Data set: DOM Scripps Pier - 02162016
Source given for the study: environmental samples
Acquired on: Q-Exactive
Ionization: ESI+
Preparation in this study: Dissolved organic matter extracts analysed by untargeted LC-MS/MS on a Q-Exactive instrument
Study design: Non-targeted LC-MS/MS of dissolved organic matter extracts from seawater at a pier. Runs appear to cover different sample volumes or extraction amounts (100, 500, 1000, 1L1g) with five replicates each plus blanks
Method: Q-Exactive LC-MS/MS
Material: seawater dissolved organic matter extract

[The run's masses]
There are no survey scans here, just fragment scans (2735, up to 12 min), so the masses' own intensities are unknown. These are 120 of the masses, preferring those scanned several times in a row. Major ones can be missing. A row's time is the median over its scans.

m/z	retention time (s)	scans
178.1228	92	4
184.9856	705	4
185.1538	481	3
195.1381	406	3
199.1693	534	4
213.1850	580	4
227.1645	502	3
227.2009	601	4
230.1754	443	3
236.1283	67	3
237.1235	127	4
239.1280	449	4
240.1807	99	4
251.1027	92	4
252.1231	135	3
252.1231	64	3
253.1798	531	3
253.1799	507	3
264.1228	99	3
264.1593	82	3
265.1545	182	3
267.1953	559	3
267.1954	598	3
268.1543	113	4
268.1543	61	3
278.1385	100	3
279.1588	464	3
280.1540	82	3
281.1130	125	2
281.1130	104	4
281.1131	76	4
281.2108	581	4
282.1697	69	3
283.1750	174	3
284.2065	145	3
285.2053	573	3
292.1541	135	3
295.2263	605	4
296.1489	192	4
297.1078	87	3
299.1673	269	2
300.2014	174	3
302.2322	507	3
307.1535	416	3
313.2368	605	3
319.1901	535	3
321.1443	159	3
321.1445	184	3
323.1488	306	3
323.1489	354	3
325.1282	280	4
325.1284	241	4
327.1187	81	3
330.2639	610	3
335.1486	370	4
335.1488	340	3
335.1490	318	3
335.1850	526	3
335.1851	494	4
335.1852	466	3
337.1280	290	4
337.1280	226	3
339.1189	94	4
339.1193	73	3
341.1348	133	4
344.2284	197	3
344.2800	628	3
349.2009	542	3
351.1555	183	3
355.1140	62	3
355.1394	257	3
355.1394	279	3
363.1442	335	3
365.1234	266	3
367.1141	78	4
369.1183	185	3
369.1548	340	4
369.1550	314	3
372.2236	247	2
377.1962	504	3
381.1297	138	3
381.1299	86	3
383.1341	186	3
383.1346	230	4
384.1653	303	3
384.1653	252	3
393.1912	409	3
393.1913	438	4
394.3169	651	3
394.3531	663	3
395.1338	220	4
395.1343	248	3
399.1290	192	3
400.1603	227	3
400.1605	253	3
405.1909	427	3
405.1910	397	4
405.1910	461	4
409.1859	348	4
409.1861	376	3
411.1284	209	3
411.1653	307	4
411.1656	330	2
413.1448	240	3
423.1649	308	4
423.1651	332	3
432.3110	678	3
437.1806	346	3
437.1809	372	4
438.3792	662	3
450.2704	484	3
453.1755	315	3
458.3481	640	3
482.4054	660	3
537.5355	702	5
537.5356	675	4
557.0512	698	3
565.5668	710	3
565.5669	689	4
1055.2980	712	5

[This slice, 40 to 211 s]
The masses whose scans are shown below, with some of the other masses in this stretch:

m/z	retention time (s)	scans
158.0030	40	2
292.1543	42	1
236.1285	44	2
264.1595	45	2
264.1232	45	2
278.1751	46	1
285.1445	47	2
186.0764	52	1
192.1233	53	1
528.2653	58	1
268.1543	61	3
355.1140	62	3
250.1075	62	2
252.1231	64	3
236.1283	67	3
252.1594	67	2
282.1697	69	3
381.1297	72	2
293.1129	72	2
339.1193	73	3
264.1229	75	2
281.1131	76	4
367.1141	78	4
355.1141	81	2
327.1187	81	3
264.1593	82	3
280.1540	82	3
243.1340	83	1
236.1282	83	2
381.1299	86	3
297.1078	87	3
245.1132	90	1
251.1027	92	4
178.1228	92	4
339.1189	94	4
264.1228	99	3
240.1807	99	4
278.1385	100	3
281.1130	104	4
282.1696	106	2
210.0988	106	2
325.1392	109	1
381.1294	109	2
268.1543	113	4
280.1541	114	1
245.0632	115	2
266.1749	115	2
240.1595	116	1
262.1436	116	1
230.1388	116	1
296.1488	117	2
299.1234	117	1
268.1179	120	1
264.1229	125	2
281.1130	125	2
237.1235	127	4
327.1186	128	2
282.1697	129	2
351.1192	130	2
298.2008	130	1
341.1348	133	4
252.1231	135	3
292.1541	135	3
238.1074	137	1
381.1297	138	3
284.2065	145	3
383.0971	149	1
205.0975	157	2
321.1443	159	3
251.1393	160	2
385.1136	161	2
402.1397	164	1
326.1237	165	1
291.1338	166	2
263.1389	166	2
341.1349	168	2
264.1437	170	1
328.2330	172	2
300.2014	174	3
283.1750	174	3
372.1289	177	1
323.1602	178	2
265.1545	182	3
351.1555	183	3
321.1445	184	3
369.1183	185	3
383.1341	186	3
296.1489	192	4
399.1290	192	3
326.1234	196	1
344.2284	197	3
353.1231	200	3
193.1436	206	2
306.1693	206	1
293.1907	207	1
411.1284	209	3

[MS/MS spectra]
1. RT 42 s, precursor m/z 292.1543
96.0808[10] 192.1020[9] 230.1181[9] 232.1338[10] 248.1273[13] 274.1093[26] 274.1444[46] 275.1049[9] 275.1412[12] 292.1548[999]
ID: C16H22NO4+; most likely C16H21NO4 as [M+H]+. No structure assigned. (p = 0.89).
Peak assignments:
  292.1548 C16H22NO4+ precursor
  274.1444 C16H20NO3+
  232.1338 C14H18NO2+
  230.1181 C14H16NO2+
  192.1020 C11H14NO2+
  96.0808 C6H10N+
Possible structures for C16H21NO4 [M+H]+ (probability):
  O=C1CC2CC3C(=O)C4(O)N5CCCC13C4(C2)C(O)CC5: 0.10
  O=C1C=C2C(O)(CCCN3CCC4=CCC(O)CC423)CO1: 0.10
  something else: 0.80

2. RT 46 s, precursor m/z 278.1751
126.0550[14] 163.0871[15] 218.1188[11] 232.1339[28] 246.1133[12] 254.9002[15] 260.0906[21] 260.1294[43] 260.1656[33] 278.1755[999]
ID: Tentative composition C16H24NO3+.

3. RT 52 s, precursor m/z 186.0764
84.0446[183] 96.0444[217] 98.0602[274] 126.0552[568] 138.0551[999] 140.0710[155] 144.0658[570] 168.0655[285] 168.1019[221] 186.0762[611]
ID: The ion is C8H12NO4+. May be an in-source fragment. (p = 1.00).
Peak assignments:
  186.0762 C8H12NO4+ precursor
  168.0655 C8H10NO3+
  144.0658 C6H10NO3+
  140.0710 C7H10NO2+
  138.0551 C7H8NO2+
  126.0552 C6H8NO2+
  98.0602 C5H8NO+
  96.0444 C5H6NO+
  84.0446 C4H6NO+

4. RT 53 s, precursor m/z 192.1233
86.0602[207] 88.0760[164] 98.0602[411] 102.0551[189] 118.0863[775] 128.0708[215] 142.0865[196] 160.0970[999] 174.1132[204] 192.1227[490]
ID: The ion is C8H18NO4+. (p = 1.00). Likely class: Organooxygen compounds.
Peak assignments:
  192.1227 C8H18NO4+ precursor
  174.1132 C8H16NO3+
  160.0970 C7H14NO3+
  142.0865 C7H12NO2+
  128.0708 C6H10NO2+
  118.0863 C5H12NO2+
  102.0551 C4H8NO2+
  98.0602 C5H8NO+
  88.0760 C4H10NO+
  86.0602 C4H8NO+

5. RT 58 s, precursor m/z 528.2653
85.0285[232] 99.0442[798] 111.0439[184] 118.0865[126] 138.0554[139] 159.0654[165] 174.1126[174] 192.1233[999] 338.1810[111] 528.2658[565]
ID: The ion is C22H42NO13+. (p = 0.99). Likely class: Organooxygen compounds.
Peak assignments:
  528.2658 C22H42NO13+ precursor
  338.1810 C14H28NO8+
  192.1233 C8H18NO4+
  174.1126 C8H16NO3+
  159.0654 C7H11O4+
  138.0554 C7H8NO2+
  118.0865 C5H12NO2+
  111.0439 C6H7O2+
  99.0442 C5H7O2+
  85.0285 C4H5O2+

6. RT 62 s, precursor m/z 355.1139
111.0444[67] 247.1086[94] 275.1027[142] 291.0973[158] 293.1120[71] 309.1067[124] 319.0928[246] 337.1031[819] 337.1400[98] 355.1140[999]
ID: C15H19N2O8+; most likely C15H18N2O8 as [M+H]+. No structure assigned. (p = 0.88).
Peak assignments:
  355.1140 C15H19N2O8+ precursor
  337.1031 C15H17N2O7+
  319.0928 C15H15N2O6+
  291.0973 C14H15N2O5+
  275.1027 C14H15N2O4+
  247.1086 C13H15N2O3+
  111.0444 C6H7O2+
Possible structures for C15H18N2O8 [M+H]+ (probability):
  O=C(O)CCCC(NC=CC1=CC(C(=O)O)=NC(C(=O)O)C1)C(=O)O (in silico): 0.08
  Nc1c(CC(=O)O)c(N)c(CC(=O)O)c(CC(=O)O)c1CCC(=O)O: 0.04
  Nc1c(CCC(=O)O)c(CC(=O)O)c(N)c(CC(=O)O)c1CC(=O)O: 0.03
  something else: 0.85

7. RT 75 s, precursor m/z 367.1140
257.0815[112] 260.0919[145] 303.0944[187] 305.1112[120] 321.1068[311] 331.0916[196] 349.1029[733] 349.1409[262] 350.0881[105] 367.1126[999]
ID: The ion is C16H19N2O8+. (p = 0.94).
Peak assignments:
  367.1126 C16H19N2O8+ precursor
  350.0881 C16H16NO8+
  349.1029 C16H17N2O7+
  303.0944 C12H17NO8+•
  260.0919 C14H14NO4+
  257.0815 C15H13O4+

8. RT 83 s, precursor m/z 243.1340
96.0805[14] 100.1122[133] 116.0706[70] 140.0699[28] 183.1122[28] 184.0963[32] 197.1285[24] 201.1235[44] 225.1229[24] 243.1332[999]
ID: C11H19N2O4+; most likely C11H18N2O4 as [M+H]+. No structure assigned. (p = 0.82). Likely class: Carboxylic acids and derivatives.
Peak assignments:
  243.1332 C11H19N2O4+ precursor
  225.1229 C11H17N2O3+
  201.1235 C9H17N2O3+
  197.1285 C10H17N2O2+
  184.0963 C9H14NO3+
  183.1122 C9H15N2O2+
  140.0699 C7H10NO2+
  116.0706 C5H10NO2+
  100.1122 C6H14N+
  96.0805 C6H10N+

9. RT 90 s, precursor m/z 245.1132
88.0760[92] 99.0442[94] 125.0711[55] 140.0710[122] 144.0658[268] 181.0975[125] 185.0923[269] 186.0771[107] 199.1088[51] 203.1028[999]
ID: The ion is C10H17N2O5+. (p = 1.00). Likely class: Carboxylic acids and derivatives.
Peak assignments:
  203.1028 C8H15N2O4+
  199.1088 C9H15N2O3+
  186.0771 C8H12NO4+
  185.0923 C8H13N2O3+
  181.0975 C9H13N2O2+
  144.0658 C6H10NO3+
  140.0710 C7H10NO2+
  125.0711 C6H9N2O+
  99.0442 C5H7O2+
  88.0760 C4H10NO+

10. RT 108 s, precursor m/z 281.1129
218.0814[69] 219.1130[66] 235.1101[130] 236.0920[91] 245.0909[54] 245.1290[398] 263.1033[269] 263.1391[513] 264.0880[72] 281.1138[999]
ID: Losses from the precursor: H2O to 263.1033, 2 H2O to 245.0909, CH3NO to 236.0920. No formula scored well. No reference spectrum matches.

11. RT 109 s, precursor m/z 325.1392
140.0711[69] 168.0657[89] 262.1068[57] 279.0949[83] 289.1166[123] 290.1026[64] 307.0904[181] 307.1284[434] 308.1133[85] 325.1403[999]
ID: C15H21N2O6+; most likely C15H20N2O6 as [M+H]+. No structure assigned. (p = 0.74).
Peak assignments:
  325.1403 C15H21N2O6+ precursor
  308.1133 C15H18NO6+
  307.1284 C15H19N2O5+
  290.1026 C15H16NO5+
  262.1068 C14H16NO4+
  168.0657 C8H10NO3+
  140.0711 C7H10NO2+

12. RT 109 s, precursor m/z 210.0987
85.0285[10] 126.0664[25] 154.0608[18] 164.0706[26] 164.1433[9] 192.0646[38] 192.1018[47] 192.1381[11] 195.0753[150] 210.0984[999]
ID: C8H12N5O2+; most likely C8H11N5O2 as [M+H]+. No structure assigned. (p = 0.95). Likely class: Imidazopyrimidines.
Peak assignments:
  210.0984 C8H12N5O2+ precursor
  195.0753 C7H9N5O2+•
  192.0646 C8H8N4O2+•
  154.0608 C6H8N3O2+
  126.0664 C5H8N3O+
  85.0285 C4H5O2+
Possible structures for C8H11N5O2 [M+H]+ (probability):
  8-hydroxy-6-imino-1,3,9-trimethylpurin-2-one, Cn1c(=N)c2nc(O)n(C)c2n(C)c1=O: 0.08
  2-amino-6-methoxy-7,9-dimethylpurin-8-one, COc1nc(N)nc2c1n(C)c(=O)n2C: 0.06
  8-Aminocaffeine, Cn1c(=O)c2c(nc(N)n2C)n(C)c1=O: 0.04
  Cn1c(=O)c2c(nc(O)n2C)n(C)c1=N (in silico): 0.03
  something else: 0.79

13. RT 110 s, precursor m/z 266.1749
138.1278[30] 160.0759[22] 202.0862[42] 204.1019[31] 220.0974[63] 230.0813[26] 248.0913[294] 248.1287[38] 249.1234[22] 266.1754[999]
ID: Tentative composition C15H24NO3+. A better scan would help confirm this.

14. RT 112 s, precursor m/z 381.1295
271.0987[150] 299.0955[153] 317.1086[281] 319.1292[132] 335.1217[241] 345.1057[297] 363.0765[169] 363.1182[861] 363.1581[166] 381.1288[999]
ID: Losses from the precursor: H2O to 363.1182. No formula scored well. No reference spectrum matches.

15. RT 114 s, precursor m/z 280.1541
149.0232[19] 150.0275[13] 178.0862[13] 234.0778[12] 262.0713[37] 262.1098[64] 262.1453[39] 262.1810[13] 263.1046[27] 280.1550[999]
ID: The ion is C15H22NO4+. (p = 1.00).
Peak assignments:
  280.1550 C15H22NO4+ precursor
  262.1453 C15H20NO3+
  178.0862 C10H12NO2+
  149.0232 C8H5O3+

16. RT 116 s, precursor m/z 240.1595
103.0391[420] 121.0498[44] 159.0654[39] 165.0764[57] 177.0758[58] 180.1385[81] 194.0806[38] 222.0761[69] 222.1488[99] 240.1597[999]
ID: C13H22NO3+; most likely C13H21NO3 as [M+H]+. No structure assigned. (p = 0.76).
Peak assignments:
  240.1597 C13H22NO3+ precursor
  222.1488 C13H20NO2+
  180.1385 C11H18NO+
  103.0391 C4H7O3+

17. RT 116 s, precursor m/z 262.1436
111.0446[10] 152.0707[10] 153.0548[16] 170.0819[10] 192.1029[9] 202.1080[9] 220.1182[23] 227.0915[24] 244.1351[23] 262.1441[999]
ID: The ion is C15H20NO3+. (p = 0.97).
Peak assignments:
  262.1441 C15H20NO3+ precursor
  192.1029 C11H14NO2+
  170.0819 C8H12NO3+
  153.0548 C8H9O3+
  152.0707 C8H10NO2+
  111.0446 C6H7O2+

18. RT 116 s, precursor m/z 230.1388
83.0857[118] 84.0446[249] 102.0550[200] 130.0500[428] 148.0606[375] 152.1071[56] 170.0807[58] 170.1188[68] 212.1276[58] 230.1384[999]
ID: Likely 2-(cyclohexylamino)pentanedioic acid, O=C(O)CCC(NC1CCCCC1)C(=O)O (C11H19NO4, [M+H]+). (p = 0.71). Likely class: Carboxylic acids and derivatives.
Peak assignments:
  230.1384 C11H20NO4+ precursor
  212.1276 C11H18NO3+
  170.1188 C9H16NO2+
  170.0807 C8H12NO3+
  152.1071 C9H14NO+
  148.0606 C5H10NO4+
  130.0500 C5H8NO3+
  102.0550 C4H8NO2+
  84.0446 C4H6NO+
  83.0857 C6H11+
Possible structures for C11H19NO4 [M+H]+ (probability):
  2-(cyclohexylamino)pentanedioic acid, O=C(O)CCC(NC1CCCCC1)C(=O)O: 0.71
  something else: 0.29

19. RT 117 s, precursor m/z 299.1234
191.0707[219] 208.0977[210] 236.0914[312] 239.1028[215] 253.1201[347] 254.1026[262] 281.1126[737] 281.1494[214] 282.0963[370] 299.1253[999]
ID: The ion is C13H19N2O6+. (p = 0.99).
Peak assignments:
  299.1253 C13H19N2O6+ precursor
  281.1126 C13H17N2O5+
  254.1026 C12H16NO5+
  239.1028 C11H15N2O4+
  236.0914 C12H14NO4+
  208.0977 C11H14NO3+
  191.0707 C11H11O3+

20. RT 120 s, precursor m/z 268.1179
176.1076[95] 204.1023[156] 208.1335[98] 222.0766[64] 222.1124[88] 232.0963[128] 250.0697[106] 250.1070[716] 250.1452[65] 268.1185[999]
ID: C13H18NO5+; most likely C13H17NO5 as [M+H]+. No structure assigned. (p = 0.91).
Peak assignments:
  268.1185 C13H18NO5+ precursor
  250.1070 C13H16NO4+
  232.0963 C13H14NO3+
  222.1124 C12H16NO3+
  222.0766 C11H12NO4+
  204.1023 C12H14NO2+
  176.1076 C11H14NO+

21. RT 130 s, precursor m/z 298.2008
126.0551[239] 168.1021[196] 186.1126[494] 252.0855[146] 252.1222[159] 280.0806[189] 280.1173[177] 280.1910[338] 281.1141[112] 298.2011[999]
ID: The ion is C16H28NO4+. (p = 1.00).
Peak assignments:
  298.2011 C16H28NO4+ precursor
  280.1910 C16H26NO3+
  186.1126 C9H16NO3+
  168.1021 C9H14NO2+
  126.0551 C6H8NO2+

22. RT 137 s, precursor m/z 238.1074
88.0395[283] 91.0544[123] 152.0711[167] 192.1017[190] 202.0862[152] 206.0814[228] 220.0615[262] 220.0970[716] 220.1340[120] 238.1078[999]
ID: The ion is C12H16NO4+. (p = 0.98).
Peak assignments:
  238.1078 C12H16NO4+ precursor
  220.0970 C12H14NO3+
  206.0814 C11H12NO3+
  202.0862 C12H12NO2+
  192.1017 C11H14NO2+
  152.0711 C8H10NO2+
  91.0544 C7H7+
  88.0395 C3H6NO2+

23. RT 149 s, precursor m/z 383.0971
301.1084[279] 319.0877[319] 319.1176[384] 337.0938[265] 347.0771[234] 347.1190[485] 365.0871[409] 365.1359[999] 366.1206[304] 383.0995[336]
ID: Tentative composition C17H19O10+.

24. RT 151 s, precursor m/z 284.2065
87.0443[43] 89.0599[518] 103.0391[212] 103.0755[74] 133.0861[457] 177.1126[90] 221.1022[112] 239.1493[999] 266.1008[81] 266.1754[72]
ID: C12H30NO6+; most likely C12H26O6 as [M+NH4]+. No structure assigned. (p = 0.91). Likely class: Organooxygen compounds.
Peak assignments:
  239.1493 C10H23O6+
  133.0861 C6H13O3+
  103.0755 C5H11O2+
  103.0391 C4H7O3+
  89.0599 C4H9O2+
  87.0443 C4H7O2+
Possible structures for C12H26O6 [M+NH4]+ (probability):
  3,6,9,12,15-Pentaoxaheptadecan-1-ol, CCOCCOCCOCCOCCOCCO: 0.41
  something else: 0.59

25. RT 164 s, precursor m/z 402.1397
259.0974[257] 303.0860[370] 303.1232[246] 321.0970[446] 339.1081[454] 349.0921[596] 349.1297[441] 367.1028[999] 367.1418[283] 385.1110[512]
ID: C17H24NO10+; most likely C17H20O10 as [M+NH4]+. No structure assigned. (p = 0.93).
Peak assignments:
  367.1028 C17H19O9+
  349.0921 C17H17O8+
  339.1081 C16H19O8+
  321.0970 C16H17O7+
  303.0860 C16H15O6+
  259.0974 C15H15O4+

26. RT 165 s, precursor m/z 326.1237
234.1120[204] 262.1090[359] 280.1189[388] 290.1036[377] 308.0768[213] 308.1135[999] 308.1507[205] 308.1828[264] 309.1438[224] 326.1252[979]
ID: C15H20NO7+; most likely C15H19NO7 as [M+H]+. No structure assigned. (p = 0.90).
Peak assignments:
  326.1252 C15H20NO7+ precursor
  308.1135 C15H18NO6+
  290.1036 C15H16NO5+
  280.1189 C14H18NO5+
  234.1120 C13H16NO3+

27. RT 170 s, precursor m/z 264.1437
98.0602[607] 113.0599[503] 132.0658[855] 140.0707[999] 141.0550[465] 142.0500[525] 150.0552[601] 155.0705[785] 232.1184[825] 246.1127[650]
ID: C11H22NO6+; most likely C11H21NO6 as [M+H]+. No structure assigned. (p = 0.85).
Peak assignments:
  232.1184 C10H18NO5+
  155.0705 C8H11O3+
  150.0552 C8H8NO2+
  142.0500 C6H8NO3+
  141.0550 C7H9O3+
  140.0707 C7H10NO2+
  132.0658 C5H10NO3+
  113.0599 C6H9O2+
  98.0602 C5H8NO+

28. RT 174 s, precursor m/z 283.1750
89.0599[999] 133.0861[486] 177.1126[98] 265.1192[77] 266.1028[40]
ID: Likely Hexaethylene glycol, OCCOCCOCCOCCOCCOCCO (C12H26O7, [M+H]+). (p = 0.82). Likely class: Organooxygen compounds.
Peak assignments:
  177.1126 C8H17O4+
  133.0861 C6H13O3+
  89.0599 C4H9O2+
Possible structures for C12H26O7 [M+H]+ (probability):
  Hexaethylene glycol, OCCOCCOCCOCCOCCOCCO: 0.82
  something else: 0.18

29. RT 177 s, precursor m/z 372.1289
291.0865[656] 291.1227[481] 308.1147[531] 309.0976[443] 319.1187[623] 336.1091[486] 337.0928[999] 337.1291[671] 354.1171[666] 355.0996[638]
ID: The ion is C16H22NO9+. (p = 1.00).
Peak assignments:
  337.0928 C16H17O8+
  336.1091 C16H18NO7+
  309.0976 C15H17O7+
  308.1147 C15H18NO6+
  291.0865 C15H15O6+

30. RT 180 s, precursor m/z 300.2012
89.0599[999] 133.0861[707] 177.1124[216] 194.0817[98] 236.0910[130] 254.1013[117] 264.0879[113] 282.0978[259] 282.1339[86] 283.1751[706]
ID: Appears at about the same time as scan 28, and together they fit one molecule, C12H26O7, as [M+H]+ there and [M+NH4]+ here. The ion is then C12H30NO7+.
Peak assignments:
  283.1751 C12H27O7+
  133.0861 C6H13O3+
  89.0599 C4H9O2+

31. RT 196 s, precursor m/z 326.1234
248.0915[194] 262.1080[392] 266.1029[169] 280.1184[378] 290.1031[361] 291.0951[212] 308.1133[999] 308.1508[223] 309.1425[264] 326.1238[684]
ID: C15H20NO7+; most likely C15H19NO7 as [M+H]+. No structure assigned. (p = 0.70).
Peak assignments:
  326.1238 C15H20NO7+ precursor
  308.1133 C15H18NO6+
  290.1031 C15H16NO5+
  280.1184 C14H18NO5+
  266.1029 C13H16NO5+
  262.1080 C14H16NO4+
  248.0915 C13H14NO4+

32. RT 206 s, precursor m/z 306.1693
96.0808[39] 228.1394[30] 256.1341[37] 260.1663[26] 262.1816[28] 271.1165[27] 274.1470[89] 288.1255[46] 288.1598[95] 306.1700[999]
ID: C17H24NO4+; most likely C17H23NO4 as [M+H]+. No structure assigned. (p = 0.85).
Peak assignments:
  306.1700 C17H24NO4+ precursor
  288.1598 C17H22NO3+
  262.1816 C16H24NO2+
  256.1341 C16H18NO2+
  228.1394 C15H18NO+
  96.0808 C6H10N+

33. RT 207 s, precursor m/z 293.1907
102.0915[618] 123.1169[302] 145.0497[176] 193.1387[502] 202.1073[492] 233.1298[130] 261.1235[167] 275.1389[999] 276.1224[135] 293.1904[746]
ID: Low-mass fragments fit 123.1169 C9H15+, 102.0915 C5H12NO+. No formula scored well. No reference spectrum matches.

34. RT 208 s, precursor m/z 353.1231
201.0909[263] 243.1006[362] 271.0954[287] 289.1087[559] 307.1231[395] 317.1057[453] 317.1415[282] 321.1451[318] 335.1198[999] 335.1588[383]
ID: No formula scored well. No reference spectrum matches.

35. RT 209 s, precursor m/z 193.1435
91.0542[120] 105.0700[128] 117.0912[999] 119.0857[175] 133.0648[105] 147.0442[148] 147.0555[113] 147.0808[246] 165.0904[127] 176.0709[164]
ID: C9H21O4+; most likely C9H20O4 as [M+H]+. No structure assigned. (p = 0.89).
Peak assignments:
  117.0912 C6H13O2+
  105.0700 C8H9+
  91.0542 C7H7+

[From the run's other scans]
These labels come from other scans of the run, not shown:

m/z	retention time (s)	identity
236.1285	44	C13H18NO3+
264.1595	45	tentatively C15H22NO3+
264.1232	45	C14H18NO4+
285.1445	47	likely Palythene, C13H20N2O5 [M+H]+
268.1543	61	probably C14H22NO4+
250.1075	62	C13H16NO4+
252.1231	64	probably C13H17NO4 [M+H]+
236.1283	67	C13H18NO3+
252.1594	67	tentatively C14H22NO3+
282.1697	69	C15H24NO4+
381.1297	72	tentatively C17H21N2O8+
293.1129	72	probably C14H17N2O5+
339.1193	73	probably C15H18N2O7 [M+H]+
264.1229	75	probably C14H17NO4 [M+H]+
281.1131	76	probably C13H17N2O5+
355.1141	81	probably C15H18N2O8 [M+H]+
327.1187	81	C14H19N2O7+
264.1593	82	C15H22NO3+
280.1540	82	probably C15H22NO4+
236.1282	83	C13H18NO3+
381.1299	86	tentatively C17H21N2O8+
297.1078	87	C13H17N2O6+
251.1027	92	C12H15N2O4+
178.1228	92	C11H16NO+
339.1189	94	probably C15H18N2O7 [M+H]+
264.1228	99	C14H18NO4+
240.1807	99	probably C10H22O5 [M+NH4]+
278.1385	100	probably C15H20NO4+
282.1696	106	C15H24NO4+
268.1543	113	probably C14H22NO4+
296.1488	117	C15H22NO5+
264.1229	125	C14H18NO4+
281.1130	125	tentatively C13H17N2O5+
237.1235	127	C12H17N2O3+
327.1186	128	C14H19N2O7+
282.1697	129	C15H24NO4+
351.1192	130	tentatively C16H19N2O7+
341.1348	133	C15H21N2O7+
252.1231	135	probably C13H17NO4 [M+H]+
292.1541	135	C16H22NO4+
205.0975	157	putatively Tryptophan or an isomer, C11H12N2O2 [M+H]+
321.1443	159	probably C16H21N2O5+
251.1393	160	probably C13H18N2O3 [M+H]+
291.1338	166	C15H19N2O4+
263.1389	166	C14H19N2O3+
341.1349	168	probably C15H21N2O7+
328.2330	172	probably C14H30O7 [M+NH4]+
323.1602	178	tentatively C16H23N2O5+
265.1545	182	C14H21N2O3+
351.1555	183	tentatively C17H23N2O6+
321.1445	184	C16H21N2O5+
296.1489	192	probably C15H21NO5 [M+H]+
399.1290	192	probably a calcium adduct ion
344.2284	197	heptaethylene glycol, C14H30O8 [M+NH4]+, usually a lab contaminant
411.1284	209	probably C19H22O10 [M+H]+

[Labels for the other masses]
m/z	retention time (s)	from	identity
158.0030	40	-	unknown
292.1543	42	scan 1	probably C16H21NO4 [M+H]+
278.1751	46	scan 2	tentatively C16H24NO3+
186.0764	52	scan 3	C8H12NO4+
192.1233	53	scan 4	C8H18NO4+
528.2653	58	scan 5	C22H42NO13+
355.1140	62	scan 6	probably C15H18N2O8 [M+H]+
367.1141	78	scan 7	C16H19N2O8+
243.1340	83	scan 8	probably C11H18N2O4 [M+H]+
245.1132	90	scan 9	C10H17N2O5+
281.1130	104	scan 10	unknown
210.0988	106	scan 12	probably C8H11N5O2 [M+H]+
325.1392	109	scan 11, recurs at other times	probably C15H20N2O6 [M+H]+ (perhaps background, or a peak's tail)
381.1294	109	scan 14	unknown
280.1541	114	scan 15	C15H22NO4+
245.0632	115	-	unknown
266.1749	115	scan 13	tentatively C15H24NO3+
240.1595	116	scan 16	probably C13H21NO3 [M+H]+
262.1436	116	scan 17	C15H20NO3+
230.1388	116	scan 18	likely 2-(cyclohexylamino)pentanedioic acid, C11H19NO4 [M+H]+
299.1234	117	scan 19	C13H19N2O6+
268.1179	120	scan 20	probably C13H17NO5 [M+H]+
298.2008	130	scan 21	C16H28NO4+
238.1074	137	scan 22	C12H16NO4+
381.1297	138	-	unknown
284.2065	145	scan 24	probably C12H26O6 [M+NH4]+
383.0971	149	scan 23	tentatively C17H19O10+
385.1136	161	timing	probably [M+H]+ of the molecule that gives 402.1397 (C17H20O10)
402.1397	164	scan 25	probably C17H20O10 [M+NH4]+
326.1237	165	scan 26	probably C15H19NO7 [M+H]+
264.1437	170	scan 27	probably C11H21NO6 [M+H]+
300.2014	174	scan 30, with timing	probably [M+NH4]+ of the molecule that gives 283.1750 (likely Hexaethylene glycol), usually a lab contaminant
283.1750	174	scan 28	likely Hexaethylene glycol, C12H26O7 [M+H]+, usually a lab contaminant
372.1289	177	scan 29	C16H22NO9+
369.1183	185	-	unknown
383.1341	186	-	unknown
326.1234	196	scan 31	probably C15H19NO7 [M+H]+
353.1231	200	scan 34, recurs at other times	unknown (perhaps background, or a peak's tail)
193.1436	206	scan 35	probably C9H20O4 [M+H]+
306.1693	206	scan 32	probably C17H23NO4 [M+H]+
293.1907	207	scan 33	unknown

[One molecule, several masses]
- At 164 s, 2 masses probably come from one molecule, C17H20O10: 402.1397 [M+NH4]+ and 385.1136 [M+H]+.
- At 174 s, 2 masses probably come from one molecule, likely Hexaethylene glycol (C12H26O7), usually a lab contaminant: 283.1750 [M+H]+ and 300.2014 [M+NH4]+.